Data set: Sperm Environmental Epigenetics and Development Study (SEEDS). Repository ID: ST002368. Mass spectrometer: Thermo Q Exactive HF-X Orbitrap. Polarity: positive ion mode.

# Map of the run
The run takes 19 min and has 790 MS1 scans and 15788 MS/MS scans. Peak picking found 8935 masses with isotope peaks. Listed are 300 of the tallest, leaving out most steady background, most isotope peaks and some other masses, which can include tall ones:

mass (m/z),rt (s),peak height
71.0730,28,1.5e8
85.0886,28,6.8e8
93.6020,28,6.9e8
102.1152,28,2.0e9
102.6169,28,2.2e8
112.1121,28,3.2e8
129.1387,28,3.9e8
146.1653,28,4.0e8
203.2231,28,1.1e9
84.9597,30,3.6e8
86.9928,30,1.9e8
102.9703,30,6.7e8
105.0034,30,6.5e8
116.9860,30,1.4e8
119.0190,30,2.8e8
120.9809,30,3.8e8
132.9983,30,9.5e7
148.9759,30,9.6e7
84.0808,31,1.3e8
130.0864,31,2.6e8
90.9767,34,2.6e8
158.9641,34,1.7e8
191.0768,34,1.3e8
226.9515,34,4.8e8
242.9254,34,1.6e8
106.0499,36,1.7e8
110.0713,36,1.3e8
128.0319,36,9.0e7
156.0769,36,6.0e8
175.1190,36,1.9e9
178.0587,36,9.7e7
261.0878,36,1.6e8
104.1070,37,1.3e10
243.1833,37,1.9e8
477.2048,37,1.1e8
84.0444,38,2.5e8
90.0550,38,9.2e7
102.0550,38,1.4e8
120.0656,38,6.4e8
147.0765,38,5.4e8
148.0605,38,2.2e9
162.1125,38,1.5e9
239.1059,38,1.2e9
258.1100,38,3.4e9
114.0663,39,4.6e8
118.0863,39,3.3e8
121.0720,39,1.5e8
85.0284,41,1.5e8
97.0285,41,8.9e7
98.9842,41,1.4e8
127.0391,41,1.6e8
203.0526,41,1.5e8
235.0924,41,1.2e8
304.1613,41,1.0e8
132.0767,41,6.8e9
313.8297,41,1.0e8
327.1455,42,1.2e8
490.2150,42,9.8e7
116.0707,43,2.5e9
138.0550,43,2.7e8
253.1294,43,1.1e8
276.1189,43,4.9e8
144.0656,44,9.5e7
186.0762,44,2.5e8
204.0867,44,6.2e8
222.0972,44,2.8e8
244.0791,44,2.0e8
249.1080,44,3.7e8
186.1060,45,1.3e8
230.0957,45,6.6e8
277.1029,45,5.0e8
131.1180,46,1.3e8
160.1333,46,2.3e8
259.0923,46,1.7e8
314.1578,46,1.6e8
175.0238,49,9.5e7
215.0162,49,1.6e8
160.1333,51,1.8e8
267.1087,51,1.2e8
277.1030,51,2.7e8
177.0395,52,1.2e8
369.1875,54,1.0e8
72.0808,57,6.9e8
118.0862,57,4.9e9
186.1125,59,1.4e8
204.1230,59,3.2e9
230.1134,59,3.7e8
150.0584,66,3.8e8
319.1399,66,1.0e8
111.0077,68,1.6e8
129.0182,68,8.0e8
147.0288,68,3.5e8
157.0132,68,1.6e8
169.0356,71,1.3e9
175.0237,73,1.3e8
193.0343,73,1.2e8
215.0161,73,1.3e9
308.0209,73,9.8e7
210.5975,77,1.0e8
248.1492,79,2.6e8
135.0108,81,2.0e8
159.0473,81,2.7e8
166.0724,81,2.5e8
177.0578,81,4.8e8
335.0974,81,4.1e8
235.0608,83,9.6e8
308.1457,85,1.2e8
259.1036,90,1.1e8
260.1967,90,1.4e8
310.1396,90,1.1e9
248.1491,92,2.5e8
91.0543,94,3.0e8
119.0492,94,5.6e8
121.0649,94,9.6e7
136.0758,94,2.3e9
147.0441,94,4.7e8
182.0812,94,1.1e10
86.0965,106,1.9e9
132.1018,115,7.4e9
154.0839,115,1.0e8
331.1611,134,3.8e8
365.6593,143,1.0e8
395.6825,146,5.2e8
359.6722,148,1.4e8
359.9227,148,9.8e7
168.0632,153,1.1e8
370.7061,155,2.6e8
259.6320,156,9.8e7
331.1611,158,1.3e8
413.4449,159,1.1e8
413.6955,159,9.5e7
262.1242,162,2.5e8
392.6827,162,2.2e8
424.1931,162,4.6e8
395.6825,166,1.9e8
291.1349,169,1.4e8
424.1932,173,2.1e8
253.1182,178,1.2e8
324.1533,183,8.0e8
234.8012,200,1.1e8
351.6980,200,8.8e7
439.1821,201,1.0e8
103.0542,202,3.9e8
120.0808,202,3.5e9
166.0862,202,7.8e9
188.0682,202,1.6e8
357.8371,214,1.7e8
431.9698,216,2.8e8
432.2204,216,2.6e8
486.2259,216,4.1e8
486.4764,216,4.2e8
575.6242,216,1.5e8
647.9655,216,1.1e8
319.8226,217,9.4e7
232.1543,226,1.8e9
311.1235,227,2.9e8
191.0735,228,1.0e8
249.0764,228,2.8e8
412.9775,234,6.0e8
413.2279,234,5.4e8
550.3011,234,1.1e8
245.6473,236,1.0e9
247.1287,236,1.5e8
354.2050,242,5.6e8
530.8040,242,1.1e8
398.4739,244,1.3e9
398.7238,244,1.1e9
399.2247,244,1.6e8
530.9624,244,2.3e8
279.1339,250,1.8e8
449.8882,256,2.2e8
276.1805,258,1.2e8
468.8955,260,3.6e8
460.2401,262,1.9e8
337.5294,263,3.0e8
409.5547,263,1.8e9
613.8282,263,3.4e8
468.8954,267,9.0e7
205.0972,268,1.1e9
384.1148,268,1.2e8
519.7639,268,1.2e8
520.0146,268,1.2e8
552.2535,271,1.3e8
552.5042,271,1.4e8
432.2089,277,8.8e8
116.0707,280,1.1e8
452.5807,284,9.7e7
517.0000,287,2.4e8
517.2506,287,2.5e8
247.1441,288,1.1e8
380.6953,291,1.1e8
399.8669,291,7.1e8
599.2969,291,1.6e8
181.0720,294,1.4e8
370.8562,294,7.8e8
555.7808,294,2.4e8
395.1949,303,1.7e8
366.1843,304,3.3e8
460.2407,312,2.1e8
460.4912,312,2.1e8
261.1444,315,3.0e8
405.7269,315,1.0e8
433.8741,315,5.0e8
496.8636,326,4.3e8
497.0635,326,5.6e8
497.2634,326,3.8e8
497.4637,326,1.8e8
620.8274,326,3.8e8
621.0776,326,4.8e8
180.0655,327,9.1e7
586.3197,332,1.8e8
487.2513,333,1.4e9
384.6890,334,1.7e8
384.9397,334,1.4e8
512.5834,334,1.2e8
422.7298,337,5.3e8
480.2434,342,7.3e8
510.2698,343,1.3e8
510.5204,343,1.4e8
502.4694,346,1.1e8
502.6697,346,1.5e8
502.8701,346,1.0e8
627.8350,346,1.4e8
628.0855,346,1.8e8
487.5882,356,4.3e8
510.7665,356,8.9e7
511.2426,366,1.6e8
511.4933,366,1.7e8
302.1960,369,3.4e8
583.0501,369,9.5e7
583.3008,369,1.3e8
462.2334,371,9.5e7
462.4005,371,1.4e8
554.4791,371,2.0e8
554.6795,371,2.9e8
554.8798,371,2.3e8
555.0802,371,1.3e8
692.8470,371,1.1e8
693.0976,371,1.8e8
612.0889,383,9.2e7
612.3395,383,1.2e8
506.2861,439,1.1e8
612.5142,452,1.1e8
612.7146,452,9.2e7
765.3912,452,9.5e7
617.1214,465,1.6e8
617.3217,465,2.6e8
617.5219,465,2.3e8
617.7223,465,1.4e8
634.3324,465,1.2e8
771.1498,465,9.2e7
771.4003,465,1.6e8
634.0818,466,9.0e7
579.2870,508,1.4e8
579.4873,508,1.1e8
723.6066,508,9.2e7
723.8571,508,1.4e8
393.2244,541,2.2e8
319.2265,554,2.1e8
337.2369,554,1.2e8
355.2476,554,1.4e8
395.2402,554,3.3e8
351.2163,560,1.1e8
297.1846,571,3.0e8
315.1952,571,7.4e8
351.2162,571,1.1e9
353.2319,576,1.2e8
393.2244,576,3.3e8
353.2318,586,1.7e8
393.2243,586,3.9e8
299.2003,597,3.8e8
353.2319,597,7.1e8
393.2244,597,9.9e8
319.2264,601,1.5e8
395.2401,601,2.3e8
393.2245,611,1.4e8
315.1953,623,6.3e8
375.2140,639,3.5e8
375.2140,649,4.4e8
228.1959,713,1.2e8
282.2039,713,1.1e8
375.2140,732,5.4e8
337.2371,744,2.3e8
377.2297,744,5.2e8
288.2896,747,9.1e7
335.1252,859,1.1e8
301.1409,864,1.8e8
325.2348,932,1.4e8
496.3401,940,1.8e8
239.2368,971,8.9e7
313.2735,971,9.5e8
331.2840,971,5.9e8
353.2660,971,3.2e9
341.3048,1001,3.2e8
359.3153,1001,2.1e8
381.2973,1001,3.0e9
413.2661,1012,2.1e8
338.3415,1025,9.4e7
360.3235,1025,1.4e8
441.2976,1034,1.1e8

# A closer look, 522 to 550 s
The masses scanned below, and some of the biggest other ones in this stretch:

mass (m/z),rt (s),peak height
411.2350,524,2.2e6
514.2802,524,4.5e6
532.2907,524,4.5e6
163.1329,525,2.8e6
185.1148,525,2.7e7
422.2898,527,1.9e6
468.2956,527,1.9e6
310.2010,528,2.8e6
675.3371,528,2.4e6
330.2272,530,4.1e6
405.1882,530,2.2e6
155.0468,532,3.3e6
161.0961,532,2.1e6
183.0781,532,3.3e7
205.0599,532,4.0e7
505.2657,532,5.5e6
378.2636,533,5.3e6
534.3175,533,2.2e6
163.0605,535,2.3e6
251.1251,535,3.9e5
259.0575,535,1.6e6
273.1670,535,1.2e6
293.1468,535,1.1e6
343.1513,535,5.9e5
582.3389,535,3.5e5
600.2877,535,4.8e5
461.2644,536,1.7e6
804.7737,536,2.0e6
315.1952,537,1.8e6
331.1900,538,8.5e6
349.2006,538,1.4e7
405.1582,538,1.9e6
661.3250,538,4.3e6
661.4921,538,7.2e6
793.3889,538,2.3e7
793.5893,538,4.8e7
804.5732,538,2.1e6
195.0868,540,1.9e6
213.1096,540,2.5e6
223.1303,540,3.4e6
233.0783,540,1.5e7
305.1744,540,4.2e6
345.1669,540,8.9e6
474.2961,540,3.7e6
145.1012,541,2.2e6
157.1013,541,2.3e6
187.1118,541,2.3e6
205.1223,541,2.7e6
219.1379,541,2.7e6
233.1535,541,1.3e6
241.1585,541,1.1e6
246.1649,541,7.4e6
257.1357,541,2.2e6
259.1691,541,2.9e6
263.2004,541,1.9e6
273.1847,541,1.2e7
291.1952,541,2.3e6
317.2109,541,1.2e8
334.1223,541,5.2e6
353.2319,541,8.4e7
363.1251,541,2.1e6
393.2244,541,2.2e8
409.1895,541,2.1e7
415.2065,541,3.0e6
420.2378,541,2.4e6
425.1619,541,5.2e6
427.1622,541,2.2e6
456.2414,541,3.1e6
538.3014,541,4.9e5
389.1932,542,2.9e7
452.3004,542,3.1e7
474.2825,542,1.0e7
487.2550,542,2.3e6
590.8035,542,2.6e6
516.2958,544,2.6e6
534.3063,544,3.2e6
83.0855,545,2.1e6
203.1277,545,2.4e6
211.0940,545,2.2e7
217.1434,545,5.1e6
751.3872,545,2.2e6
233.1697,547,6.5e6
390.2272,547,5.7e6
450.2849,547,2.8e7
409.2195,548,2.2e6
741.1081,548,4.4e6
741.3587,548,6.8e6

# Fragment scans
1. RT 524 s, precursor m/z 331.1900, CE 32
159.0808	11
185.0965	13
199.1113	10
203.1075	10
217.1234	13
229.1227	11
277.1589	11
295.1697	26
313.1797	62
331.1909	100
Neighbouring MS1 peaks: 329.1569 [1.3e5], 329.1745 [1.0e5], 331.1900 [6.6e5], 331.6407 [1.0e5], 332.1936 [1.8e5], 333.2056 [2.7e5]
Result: Composition C20H27O4+; not identified further. Confidence 0.99.
Peak assignments: 331.1909 = C20H27O4+ (precursor); 313.1797 = C20H25O3+ (loss of H2O); 295.1697 = C20H23O2+ (loss of 2 H2O); 277.1589 = C20H21O+ (loss of 3 H2O); 229.1227 = C15H17O2+ (loss of C5H10O2); 217.1234 = C14H17O2+ (loss of C6H10O2); 203.1075 = C13H15O2+ (loss of C7H12O2); 199.1113 = C14H15O+ (loss of C6H12O3); 185.0965 = C13H13O+ (loss of C7H14O3); 159.0808 = C11H11O+ (loss of C9H16O3)

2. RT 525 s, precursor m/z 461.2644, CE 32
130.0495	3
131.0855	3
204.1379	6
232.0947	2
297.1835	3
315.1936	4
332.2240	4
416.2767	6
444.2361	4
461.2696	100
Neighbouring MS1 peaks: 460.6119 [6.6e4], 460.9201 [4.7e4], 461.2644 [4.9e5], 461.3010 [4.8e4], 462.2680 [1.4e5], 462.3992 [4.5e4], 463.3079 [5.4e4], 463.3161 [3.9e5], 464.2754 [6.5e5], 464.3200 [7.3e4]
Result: Low-mass fragments fit 131.0855 C10H11+, 130.0495 C5H8NO3+.

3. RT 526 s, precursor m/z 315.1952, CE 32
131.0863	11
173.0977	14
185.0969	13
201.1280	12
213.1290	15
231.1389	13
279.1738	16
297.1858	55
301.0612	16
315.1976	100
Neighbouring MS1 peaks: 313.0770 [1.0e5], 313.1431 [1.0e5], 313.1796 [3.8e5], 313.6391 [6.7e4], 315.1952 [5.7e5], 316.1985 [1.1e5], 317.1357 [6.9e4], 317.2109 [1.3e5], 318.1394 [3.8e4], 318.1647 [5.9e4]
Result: Composition C20H27O3+; not identified further. Confidence 1.00.
Structure candidates for C20H28O4 [M+H-H2O]+, most likely first: 15% PGB3 (LMFA03010141), CCC=CCC(O)C=CC1=C(CC=CCCCC(=O)O)C(=O)CC1; 85% not listed
Peak assignments: 315.1976 = C20H27O3+ (precursor); 297.1858 = C20H25O2+ (loss of H2O); 279.1738 = C20H23O+ (loss of 2 H2O); 231.1389 = C15H19O2+ (loss of C5H8O); 201.1280 = C14H17O+ (loss of C6H10O2); 185.0969 = C13H13O+ (loss of C7H14O2); 131.0863 = C10H11+ (loss of C10H16O3)

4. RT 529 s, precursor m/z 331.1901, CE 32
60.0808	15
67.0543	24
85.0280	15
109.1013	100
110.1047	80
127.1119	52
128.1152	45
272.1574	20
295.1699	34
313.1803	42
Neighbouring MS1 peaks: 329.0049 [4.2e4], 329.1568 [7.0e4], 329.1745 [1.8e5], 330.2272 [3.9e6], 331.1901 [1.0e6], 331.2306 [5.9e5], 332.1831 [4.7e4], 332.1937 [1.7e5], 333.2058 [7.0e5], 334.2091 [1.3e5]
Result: Composition C20H27O4+; not identified further. Confidence 0.98.
Peak assignments: 313.1803 = C20H25O3+ (loss of H2O); 295.1699 = C20H23O2+ (loss of 2 H2O); 127.1119 = C8H15O+; 109.1013 = C8H13+; 85.0280 = C4H5O2+; 67.0543 = C5H7+

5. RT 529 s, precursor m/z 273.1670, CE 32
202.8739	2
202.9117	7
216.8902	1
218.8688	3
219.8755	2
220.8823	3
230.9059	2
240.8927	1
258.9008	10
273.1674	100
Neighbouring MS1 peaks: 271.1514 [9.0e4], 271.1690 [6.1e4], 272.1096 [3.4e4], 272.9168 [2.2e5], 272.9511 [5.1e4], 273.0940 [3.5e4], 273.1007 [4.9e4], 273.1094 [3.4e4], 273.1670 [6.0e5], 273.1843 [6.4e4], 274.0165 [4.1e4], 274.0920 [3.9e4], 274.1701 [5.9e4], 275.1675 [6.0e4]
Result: Reads as inorganic or metal-containing ion. Confidence 0.80.

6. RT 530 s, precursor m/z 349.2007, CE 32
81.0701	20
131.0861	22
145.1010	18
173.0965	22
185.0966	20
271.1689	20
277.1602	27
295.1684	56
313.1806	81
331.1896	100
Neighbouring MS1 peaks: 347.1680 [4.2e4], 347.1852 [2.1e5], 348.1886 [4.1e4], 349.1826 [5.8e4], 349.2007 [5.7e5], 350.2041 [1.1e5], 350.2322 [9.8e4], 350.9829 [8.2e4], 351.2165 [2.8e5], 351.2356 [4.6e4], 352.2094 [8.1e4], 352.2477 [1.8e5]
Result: Composition C20H29O5+; not identified further. Confidence 1.00.
Peak assignments: 331.1896 = C20H27O4+ (loss of H2O); 313.1806 = C20H25O3+ (loss of 2 H2O); 271.1689 = C18H23O2+ (loss of C2H6O3); 185.0966 = C13H13O+ (loss of C7H16O4); 173.0965 = C12H13O+ (loss of C8H16O4); 145.1010 = C11H13+; 131.0861 = C10H11+; 81.0701 = C6H9+

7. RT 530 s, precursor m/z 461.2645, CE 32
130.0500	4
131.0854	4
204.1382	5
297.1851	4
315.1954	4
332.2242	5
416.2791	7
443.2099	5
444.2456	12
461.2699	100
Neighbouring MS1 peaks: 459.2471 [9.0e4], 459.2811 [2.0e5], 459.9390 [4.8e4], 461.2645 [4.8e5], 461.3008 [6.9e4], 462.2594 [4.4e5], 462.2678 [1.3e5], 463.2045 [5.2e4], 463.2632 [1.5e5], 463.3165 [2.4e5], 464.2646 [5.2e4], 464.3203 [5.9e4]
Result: Low-mass fragments fit 131.0854 C10H11+, 130.0500 C5H8NO3+.

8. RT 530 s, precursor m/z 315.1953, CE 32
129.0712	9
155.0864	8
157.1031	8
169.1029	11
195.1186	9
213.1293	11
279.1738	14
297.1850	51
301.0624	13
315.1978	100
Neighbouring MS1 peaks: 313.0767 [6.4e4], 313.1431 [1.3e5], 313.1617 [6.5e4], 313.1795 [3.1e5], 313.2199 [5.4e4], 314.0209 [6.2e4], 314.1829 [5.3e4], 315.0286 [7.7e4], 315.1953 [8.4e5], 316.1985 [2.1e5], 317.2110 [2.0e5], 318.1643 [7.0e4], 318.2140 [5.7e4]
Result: Losses from the precursor: H2O to 297.1850, 2 H2O to 279.1738. Ranked ion formulas (unconfirmed): C20H27O3+, score 0.95. Assuming C20H27O3+: assigned ions: 297.1850 C20H25O2+, 279.1738 C20H23O+, 155.0864 C12H11+.

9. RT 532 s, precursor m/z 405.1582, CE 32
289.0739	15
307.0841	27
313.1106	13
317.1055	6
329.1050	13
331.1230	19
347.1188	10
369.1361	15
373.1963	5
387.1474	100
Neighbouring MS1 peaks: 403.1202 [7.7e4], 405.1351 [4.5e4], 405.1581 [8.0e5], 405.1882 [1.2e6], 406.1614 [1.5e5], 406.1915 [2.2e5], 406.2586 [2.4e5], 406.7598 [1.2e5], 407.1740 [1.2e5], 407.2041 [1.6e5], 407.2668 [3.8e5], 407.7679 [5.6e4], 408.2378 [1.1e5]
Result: Losses from the precursor: H2O to 387.1474. The spectrum may be mixed.

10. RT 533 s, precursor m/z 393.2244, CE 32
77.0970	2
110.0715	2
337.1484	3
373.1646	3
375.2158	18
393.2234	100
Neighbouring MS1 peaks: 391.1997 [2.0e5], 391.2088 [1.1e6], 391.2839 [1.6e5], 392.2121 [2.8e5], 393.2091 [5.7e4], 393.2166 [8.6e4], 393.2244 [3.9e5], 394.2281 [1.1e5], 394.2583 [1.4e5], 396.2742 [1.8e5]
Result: Best ion formula, uncertain: C20H34NaO6+. Confidence 0.62.
Structure candidates for C20H34O6 [M+Na]+, most likely first: 40% grayanotoxin III, CC1(O)CC23CC(O)C4(O)C(CC(O)C4(C)C)C(C)(O)C2CCC1C3O; 5% Kalmanol, CC1(O)CC2(O)CC(O)C3(O)C(CC(O)C3(C)C)C(C)(O)C3CCC1C32; 55% not listed
Peak assignments: 393.2234 = C20H34NaO6+ (precursor); 375.2158 = C20H32NaO5+ (loss of H2O)

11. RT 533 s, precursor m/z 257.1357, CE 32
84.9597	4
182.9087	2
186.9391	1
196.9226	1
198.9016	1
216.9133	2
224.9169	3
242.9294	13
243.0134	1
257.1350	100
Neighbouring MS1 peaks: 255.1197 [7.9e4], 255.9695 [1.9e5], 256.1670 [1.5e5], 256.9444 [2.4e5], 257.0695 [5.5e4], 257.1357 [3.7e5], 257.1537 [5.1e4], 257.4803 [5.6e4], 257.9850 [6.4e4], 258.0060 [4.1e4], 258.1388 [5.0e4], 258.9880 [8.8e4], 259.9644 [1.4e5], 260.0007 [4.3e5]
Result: Reads as inorganic or metal-containing ion. Confidence 0.80. The spectrum may be mixed.

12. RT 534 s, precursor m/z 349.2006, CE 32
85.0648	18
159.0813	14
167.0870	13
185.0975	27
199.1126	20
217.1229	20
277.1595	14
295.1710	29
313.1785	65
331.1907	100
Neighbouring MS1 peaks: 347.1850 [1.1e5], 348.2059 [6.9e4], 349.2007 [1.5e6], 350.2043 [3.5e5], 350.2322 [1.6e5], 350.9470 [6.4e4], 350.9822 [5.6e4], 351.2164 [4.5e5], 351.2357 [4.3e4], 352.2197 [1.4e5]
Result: Losses from the precursor: H2O to 331.1907. Low-mass fragments fit 85.0648 C5H9O+.

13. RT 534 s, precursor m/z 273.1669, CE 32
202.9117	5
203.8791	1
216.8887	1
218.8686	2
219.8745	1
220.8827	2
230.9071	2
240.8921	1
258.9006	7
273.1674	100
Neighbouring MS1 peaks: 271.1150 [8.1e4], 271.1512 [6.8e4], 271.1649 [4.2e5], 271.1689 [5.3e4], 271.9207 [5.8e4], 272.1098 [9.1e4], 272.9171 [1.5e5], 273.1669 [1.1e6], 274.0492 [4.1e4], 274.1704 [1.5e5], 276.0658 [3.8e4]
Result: Reads as inorganic or metal-containing ion. Confidence 0.80.

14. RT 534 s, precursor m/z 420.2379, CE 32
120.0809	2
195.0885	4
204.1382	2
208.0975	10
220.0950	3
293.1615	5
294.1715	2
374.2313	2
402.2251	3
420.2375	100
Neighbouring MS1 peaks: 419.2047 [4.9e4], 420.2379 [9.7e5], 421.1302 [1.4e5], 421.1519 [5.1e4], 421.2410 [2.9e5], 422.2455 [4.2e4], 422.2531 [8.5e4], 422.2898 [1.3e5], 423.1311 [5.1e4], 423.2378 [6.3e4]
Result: Ion C23H34NO6+, likely [M+H]+ of C23H33NO6; structure open. Confidence 0.81.
Peak assignments: 420.2375 = C23H34NO6+ (precursor); 293.1615 = C16H23NO4+•; 208.0975 = C11H14NO3+; 204.1382 = C13H18NO+; 195.0885 = C10H13NO3+•; 120.0809 = C8H10N+

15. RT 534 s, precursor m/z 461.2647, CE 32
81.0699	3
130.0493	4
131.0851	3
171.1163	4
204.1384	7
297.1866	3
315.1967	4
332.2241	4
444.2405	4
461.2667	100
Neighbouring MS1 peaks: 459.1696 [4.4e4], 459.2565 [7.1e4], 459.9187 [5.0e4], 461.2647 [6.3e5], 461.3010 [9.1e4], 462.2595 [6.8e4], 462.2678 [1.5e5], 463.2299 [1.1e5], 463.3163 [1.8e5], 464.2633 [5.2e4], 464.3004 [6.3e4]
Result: Ion C25H37N2O6+, likely [M+H]+ of C25H36N2O6; structure open. Confidence 0.75.
Structure candidates for C25H36N2O6 [M+H]+, most likely first: 20% Platencin A5, C=C1CC23C=CC(=O)C(C)(CCCC(C)C(=O)NC(CCC(N)=O)C(=O)O)C2CC1CC3O; 3% NC(=O)CCC(NC(=O)CCCC=CCC1C=CC(=O)C1=CC=CCCCCCO)C(=O)O (in silico); 77% not listed
Peak assignments: 461.2667 = C25H37N2O6+ (precursor); 332.2241 = C23H28N2+•; 315.1967 = C20H27O3+ (loss of C5H10N2O3); 204.1384 = C13H18NO+; 171.1163 = C13H15+; 131.0851 = C10H11+; 130.0493 = C5H8NO3+; 81.0699 = C6H9+

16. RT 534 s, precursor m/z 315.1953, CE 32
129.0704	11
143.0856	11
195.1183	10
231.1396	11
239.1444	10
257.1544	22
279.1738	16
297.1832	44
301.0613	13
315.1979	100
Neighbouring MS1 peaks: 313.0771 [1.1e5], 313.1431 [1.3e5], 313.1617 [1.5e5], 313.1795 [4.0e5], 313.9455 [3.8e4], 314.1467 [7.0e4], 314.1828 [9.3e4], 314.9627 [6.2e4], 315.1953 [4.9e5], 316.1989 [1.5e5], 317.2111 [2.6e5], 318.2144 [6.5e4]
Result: Losses from the precursor: 2 H2O to 279.1738. Low-mass fragments fit 143.0856 C11H11+, 129.0704 C10H9+.

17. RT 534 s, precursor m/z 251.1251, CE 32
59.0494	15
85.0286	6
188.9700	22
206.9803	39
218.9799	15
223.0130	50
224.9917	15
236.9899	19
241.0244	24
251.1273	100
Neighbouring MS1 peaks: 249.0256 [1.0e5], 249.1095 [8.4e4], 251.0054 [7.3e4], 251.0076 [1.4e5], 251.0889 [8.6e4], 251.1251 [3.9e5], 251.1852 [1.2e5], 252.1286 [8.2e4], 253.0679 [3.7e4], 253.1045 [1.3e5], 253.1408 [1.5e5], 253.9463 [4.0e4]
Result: Low-mass fragments fit 85.0286 C4H5O2+, 59.0494 C3H7O+. The spectrum may be mixed.

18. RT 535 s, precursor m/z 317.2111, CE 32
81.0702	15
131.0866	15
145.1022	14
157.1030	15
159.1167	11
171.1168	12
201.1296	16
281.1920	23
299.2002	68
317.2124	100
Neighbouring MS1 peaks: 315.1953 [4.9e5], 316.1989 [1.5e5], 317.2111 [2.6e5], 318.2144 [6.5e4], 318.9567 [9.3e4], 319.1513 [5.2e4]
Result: Composition C20H29O3+; not identified further. Confidence 0.98.
Peak assignments: 317.2124 = C20H29O3+ (precursor); 299.2002 = C20H27O2+ (loss of H2O); 171.1168 = C13H15+ (loss of C7H14O3); 159.1167 = C12H15+ (loss of C8H14O3); 145.1022 = C11H13+ (loss of C9H16O3); 81.0702 = C6H9+

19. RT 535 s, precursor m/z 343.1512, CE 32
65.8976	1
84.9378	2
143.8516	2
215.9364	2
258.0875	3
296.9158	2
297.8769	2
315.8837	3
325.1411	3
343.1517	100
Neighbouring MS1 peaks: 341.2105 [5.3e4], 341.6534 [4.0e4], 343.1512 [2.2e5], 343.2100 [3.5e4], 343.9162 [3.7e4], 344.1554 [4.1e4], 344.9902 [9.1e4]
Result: Best ion formula, uncertain: C18H24NaO5+. This scan alone may not settle the call.

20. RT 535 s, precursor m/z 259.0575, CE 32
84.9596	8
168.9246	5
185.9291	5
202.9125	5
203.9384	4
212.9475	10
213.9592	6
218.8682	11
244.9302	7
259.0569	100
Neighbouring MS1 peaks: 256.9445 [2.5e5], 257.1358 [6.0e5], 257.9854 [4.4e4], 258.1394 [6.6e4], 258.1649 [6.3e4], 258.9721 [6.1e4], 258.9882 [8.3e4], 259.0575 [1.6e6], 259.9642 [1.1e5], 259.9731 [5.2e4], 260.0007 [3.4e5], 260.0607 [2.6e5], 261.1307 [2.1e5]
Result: Reads as inorganic or metal-containing ion. Confidence 0.80.

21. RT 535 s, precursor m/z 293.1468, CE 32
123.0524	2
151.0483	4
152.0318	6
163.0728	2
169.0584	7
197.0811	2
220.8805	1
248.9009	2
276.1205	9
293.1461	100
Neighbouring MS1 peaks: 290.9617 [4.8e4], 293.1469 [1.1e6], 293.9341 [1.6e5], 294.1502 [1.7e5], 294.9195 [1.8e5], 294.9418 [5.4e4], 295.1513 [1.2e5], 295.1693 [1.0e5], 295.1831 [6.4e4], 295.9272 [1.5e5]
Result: Tentatively the lipid FA 8:1 amide of glutamine (C13H22N2O4, [M+Na]+). Confidence 0.58.
Peak assignments: 293.1461 = C13H22N2NaO4+ (precursor); 276.1205 = C13H19NNaO4+ (loss of NH3); 197.0811 = C10H13O4+ (loss of C3H9N2Na); 169.0584 = C5H10N2NaO3+ (loss of C8H12O); 163.0728 = C8H12NaO2+ (loss of C5H10N2O2); 152.0318 = C5H7NNaO3+ (loss of C8H15NO); 151.0483 = C5H8N2NaO2+ (loss of C8H14O2); 123.0524 = C4H8N2NaO+ (loss of C9H14O3)

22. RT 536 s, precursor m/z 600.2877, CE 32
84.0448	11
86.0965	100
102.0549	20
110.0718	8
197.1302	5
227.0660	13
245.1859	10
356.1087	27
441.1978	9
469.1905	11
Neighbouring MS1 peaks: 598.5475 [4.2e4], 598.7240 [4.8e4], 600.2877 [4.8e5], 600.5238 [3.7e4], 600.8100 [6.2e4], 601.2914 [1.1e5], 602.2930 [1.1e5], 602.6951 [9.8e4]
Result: Ion C26H42N5O11+, likely [M+H]+ of C26H41N5O11; structure open. Confidence 0.90.
Peak assignments: 441.1978 = C19H29N4O8+ (loss of C7H13NO3); 356.1087 = C14H18N3O8+; 245.1859 = C12H25N2O3+; 227.0660 = C9H11N2O5+; 110.0718 = C5H8N3+; 102.0549 = C4H8NO2+; 86.0965 = C5H12N+; 84.0448 = C4H6NO+

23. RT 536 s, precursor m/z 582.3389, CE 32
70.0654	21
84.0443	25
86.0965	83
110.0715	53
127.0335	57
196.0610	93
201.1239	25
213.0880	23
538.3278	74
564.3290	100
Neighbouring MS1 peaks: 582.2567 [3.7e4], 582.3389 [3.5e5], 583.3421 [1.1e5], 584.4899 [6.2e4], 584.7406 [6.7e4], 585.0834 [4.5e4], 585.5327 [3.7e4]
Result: Losses from the precursor: H2O to 564.3290. Low-mass fragments fit 110.0715 C5H8N3+, 86.0965 C5H12N+, 84.0443 C4H6NO+, 70.0654 C4H8N+. Possible markers: 110.0715 (histidine immonium), 86.0965 (leucine or isoleucine immonium), 84.0443 (glutamate or glutamine fragment).

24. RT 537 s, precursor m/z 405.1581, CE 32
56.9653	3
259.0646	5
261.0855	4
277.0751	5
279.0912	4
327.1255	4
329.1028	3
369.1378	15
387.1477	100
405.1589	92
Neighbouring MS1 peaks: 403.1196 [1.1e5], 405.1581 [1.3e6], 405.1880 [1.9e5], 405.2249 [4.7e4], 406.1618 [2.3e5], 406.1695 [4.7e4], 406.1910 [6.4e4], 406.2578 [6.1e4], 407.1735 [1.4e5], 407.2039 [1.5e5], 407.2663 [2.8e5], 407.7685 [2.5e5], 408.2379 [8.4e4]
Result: Losses from the precursor: H2O to 387.1477, 2 H2O to 369.1378.

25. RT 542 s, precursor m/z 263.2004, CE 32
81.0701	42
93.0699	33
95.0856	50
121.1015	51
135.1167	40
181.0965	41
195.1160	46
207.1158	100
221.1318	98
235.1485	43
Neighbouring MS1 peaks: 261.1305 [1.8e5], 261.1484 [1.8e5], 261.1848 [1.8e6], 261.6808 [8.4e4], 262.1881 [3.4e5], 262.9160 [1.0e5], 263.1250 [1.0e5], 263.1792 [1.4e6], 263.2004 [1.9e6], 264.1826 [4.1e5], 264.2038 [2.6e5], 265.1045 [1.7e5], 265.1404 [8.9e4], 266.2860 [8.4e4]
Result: Best ion formula, uncertain: C17H27O2+. Confidence 0.80.
Peak assignments: 135.1167 = C10H15+ (loss of C7H12O2); 121.1015 = C9H13+ (loss of C8H14O2); 95.0856 = C7H11+ (loss of C10H16O2); 93.0699 = C7H9+ (loss of C10H18O2); 81.0701 = C6H9+ (loss of C11H18O2)

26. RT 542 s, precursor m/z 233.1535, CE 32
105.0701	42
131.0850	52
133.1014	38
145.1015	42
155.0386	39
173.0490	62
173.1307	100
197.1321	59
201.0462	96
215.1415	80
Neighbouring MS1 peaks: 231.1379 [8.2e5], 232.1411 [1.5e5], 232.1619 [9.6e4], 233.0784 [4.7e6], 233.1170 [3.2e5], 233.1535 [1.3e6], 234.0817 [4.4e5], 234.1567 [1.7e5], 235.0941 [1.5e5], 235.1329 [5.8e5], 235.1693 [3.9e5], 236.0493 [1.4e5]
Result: Losses from the precursor: 2 H2O to 197.1321. Low-mass fragments fit 145.1015 C11H13+, 133.1014 C10H13+, 105.0701 C8H9+. The spectrum may be mixed.

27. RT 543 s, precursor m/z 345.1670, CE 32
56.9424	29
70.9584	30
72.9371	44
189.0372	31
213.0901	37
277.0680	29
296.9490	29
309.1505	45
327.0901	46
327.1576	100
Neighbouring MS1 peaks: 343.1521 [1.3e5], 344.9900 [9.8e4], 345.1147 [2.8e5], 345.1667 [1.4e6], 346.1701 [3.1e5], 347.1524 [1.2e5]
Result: Losses from the precursor: H2O to 327.1576.

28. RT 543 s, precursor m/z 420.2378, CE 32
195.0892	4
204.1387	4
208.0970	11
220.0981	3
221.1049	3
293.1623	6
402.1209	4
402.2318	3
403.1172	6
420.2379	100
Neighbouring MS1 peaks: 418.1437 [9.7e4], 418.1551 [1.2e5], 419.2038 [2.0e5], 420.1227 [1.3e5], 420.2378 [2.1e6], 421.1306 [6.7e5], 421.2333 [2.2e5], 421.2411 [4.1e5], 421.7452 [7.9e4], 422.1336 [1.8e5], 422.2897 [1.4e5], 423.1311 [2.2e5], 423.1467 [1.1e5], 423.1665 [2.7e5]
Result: Best ion formula, uncertain: C23H34NO6+. Confidence 0.63.
Peak assignments: 420.2379 = C23H34NO6+ (precursor); 293.1623 = C16H23NO4+•; 221.1049 = C12H15NO3+•; 208.0970 = C11H14NO3+; 204.1387 = C13H18NO+; 195.0892 = C10H13NO3+•

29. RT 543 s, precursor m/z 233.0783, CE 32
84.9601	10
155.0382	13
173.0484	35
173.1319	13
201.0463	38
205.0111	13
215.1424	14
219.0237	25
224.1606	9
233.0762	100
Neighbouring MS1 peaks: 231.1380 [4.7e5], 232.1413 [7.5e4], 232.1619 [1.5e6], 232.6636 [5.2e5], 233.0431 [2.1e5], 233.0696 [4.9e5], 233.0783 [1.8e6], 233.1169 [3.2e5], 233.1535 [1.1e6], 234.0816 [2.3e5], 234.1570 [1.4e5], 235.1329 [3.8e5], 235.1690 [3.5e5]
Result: Not annotated. The spectrum may be mixed.

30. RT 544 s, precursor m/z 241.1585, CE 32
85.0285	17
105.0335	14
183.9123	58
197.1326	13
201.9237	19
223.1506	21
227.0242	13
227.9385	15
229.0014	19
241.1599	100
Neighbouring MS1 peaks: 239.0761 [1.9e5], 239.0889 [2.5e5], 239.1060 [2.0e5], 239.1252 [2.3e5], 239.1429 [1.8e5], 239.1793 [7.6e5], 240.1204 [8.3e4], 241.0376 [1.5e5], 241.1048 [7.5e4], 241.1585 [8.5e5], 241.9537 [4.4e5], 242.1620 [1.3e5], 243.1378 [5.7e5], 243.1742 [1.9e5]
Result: Composition C17H21O+; not identified further. This scan alone may not settle the call.

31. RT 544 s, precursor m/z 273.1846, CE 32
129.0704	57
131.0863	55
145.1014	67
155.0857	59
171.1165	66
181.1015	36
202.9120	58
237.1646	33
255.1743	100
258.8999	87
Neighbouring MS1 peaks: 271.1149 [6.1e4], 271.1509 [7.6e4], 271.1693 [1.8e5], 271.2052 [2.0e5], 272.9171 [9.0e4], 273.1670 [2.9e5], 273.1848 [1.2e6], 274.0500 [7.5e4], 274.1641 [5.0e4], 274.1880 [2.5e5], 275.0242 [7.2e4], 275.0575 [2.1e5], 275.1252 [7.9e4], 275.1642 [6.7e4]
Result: Losses from the precursor: H2O to 255.1743, 2 H2O to 237.1646. Low-mass fragments fit 171.1165 C13H15+, 155.0857 C12H11+, 145.1014 C11H13+, 129.0704 C10H9+.

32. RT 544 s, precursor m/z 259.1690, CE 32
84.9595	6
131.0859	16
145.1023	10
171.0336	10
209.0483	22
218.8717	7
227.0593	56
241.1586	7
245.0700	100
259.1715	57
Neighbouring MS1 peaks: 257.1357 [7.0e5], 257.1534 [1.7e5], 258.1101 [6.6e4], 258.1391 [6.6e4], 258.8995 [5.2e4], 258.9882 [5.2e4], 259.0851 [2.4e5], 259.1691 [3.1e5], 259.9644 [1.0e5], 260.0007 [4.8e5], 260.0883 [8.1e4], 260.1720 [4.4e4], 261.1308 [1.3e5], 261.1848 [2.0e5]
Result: Low-mass fragments fit 131.0859 C10H11+. The spectrum may be mixed.

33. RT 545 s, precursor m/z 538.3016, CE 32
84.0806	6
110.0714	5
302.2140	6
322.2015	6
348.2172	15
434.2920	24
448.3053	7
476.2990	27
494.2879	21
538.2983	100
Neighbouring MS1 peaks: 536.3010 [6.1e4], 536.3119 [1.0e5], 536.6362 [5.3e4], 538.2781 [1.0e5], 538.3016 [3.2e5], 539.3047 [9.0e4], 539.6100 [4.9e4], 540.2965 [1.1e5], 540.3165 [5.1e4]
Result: Low-mass fragments fit 110.0714 C5H8N3+, 84.0806 C5H10N+. Possible markers: 110.0714 (histidine immonium), 84.0806 (lysine or pipecolate immonium).

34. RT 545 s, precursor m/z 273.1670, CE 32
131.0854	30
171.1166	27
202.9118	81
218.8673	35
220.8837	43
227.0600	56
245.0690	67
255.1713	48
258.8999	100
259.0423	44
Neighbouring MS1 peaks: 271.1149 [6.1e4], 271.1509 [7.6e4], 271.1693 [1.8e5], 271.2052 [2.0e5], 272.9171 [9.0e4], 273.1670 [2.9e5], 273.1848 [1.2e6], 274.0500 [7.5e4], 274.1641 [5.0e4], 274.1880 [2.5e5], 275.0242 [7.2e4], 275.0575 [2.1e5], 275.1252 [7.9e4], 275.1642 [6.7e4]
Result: Low-mass fragments fit 171.1166 C13H15+, 131.0854 C10H11+. The spectrum may be mixed.

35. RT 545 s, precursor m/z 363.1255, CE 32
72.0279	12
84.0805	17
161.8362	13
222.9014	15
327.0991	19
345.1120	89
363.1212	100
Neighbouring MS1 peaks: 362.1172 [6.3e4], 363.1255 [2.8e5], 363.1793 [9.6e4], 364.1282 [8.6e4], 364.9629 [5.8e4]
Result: Likely iron adduct ion: FeC15H30NO3Cl+. This scan alone may not settle the call. Confidence 0.83.

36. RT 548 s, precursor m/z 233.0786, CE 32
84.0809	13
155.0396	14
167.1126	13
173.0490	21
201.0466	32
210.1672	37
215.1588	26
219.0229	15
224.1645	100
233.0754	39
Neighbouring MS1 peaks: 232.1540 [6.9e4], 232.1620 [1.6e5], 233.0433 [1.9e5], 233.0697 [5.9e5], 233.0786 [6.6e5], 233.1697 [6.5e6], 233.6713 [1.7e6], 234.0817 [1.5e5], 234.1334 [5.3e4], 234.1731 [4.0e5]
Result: Low-mass fragments fit 84.0809 C5H10N+. The spectrum may be mixed.

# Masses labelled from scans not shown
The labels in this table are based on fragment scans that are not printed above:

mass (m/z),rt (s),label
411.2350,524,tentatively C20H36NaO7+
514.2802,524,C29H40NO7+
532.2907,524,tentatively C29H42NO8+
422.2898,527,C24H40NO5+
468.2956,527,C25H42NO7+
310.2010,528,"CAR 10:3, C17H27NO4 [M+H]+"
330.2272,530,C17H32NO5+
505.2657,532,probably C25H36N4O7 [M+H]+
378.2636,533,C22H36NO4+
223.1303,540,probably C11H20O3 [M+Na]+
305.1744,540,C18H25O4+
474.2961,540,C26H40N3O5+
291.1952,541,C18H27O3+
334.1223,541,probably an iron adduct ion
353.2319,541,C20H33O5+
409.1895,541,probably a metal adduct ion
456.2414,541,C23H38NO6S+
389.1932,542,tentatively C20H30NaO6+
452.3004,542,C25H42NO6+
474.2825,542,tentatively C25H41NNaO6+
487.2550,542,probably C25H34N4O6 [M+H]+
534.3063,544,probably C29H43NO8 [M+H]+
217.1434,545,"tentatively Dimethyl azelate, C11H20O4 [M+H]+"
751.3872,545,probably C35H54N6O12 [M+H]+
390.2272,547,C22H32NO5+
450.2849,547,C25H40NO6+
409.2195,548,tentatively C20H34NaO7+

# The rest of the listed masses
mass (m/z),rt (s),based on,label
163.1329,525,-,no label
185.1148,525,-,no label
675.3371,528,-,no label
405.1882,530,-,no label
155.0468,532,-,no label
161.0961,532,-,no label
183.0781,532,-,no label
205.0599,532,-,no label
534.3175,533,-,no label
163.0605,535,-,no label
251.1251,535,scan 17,no label
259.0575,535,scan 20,probably an inorganic or metal-containing ion
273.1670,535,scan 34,no label
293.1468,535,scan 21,"tentatively FA 8:1 amide of glutamine, C13H22N2O4 [M+Na]+"
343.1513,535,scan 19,tentatively C18H24NaO5+
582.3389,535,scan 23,no label
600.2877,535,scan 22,probably C26H41N5O11 [M+H]+
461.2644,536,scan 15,probably C25H36N2O6 [M+H]+
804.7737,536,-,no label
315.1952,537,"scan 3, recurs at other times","C20H27O3+ (perhaps background, or a peak's tail)"
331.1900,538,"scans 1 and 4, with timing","C20H27O4+, probably an in-source fragment of the molecule that gives 349.2006 (C20H29O5+)"
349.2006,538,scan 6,C20H29O5+
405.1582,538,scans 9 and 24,no label
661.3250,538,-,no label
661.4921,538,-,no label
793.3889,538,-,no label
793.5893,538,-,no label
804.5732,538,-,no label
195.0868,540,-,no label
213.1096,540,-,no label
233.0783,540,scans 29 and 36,no label
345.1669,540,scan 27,no label
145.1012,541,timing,probably an in-source fragment of the molecule that gives 349.2006 (C20H29O5+)
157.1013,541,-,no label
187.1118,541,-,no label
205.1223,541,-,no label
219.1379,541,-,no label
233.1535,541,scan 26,no label
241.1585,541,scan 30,probably C17H21O+
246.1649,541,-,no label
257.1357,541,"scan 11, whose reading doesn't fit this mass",no label
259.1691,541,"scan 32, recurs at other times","no label (perhaps background, or a peak's tail)"
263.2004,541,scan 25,tentatively C17H27O2+
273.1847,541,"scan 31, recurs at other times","no label (perhaps background, or a peak's tail)"
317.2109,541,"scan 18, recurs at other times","C20H29O3+ (perhaps background, or a peak's tail)"
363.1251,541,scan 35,probably an iron adduct ion
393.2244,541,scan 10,tentatively C20H34NaO6+
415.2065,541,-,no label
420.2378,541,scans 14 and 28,probably C23H33NO6 [M+H]+
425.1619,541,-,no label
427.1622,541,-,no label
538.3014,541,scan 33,no label
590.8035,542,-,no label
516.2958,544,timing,probably [M+H-H2O]+ of the molecule that gives 534.3063 (C29H43NO8)
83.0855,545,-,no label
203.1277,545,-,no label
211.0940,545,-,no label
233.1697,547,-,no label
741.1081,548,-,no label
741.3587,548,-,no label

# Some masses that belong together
- At 544 s, 2 masses probably come from one molecule, C29H43NO8: 534.3063 [M+H]+ and 516.2958 [M+H-H2O]+.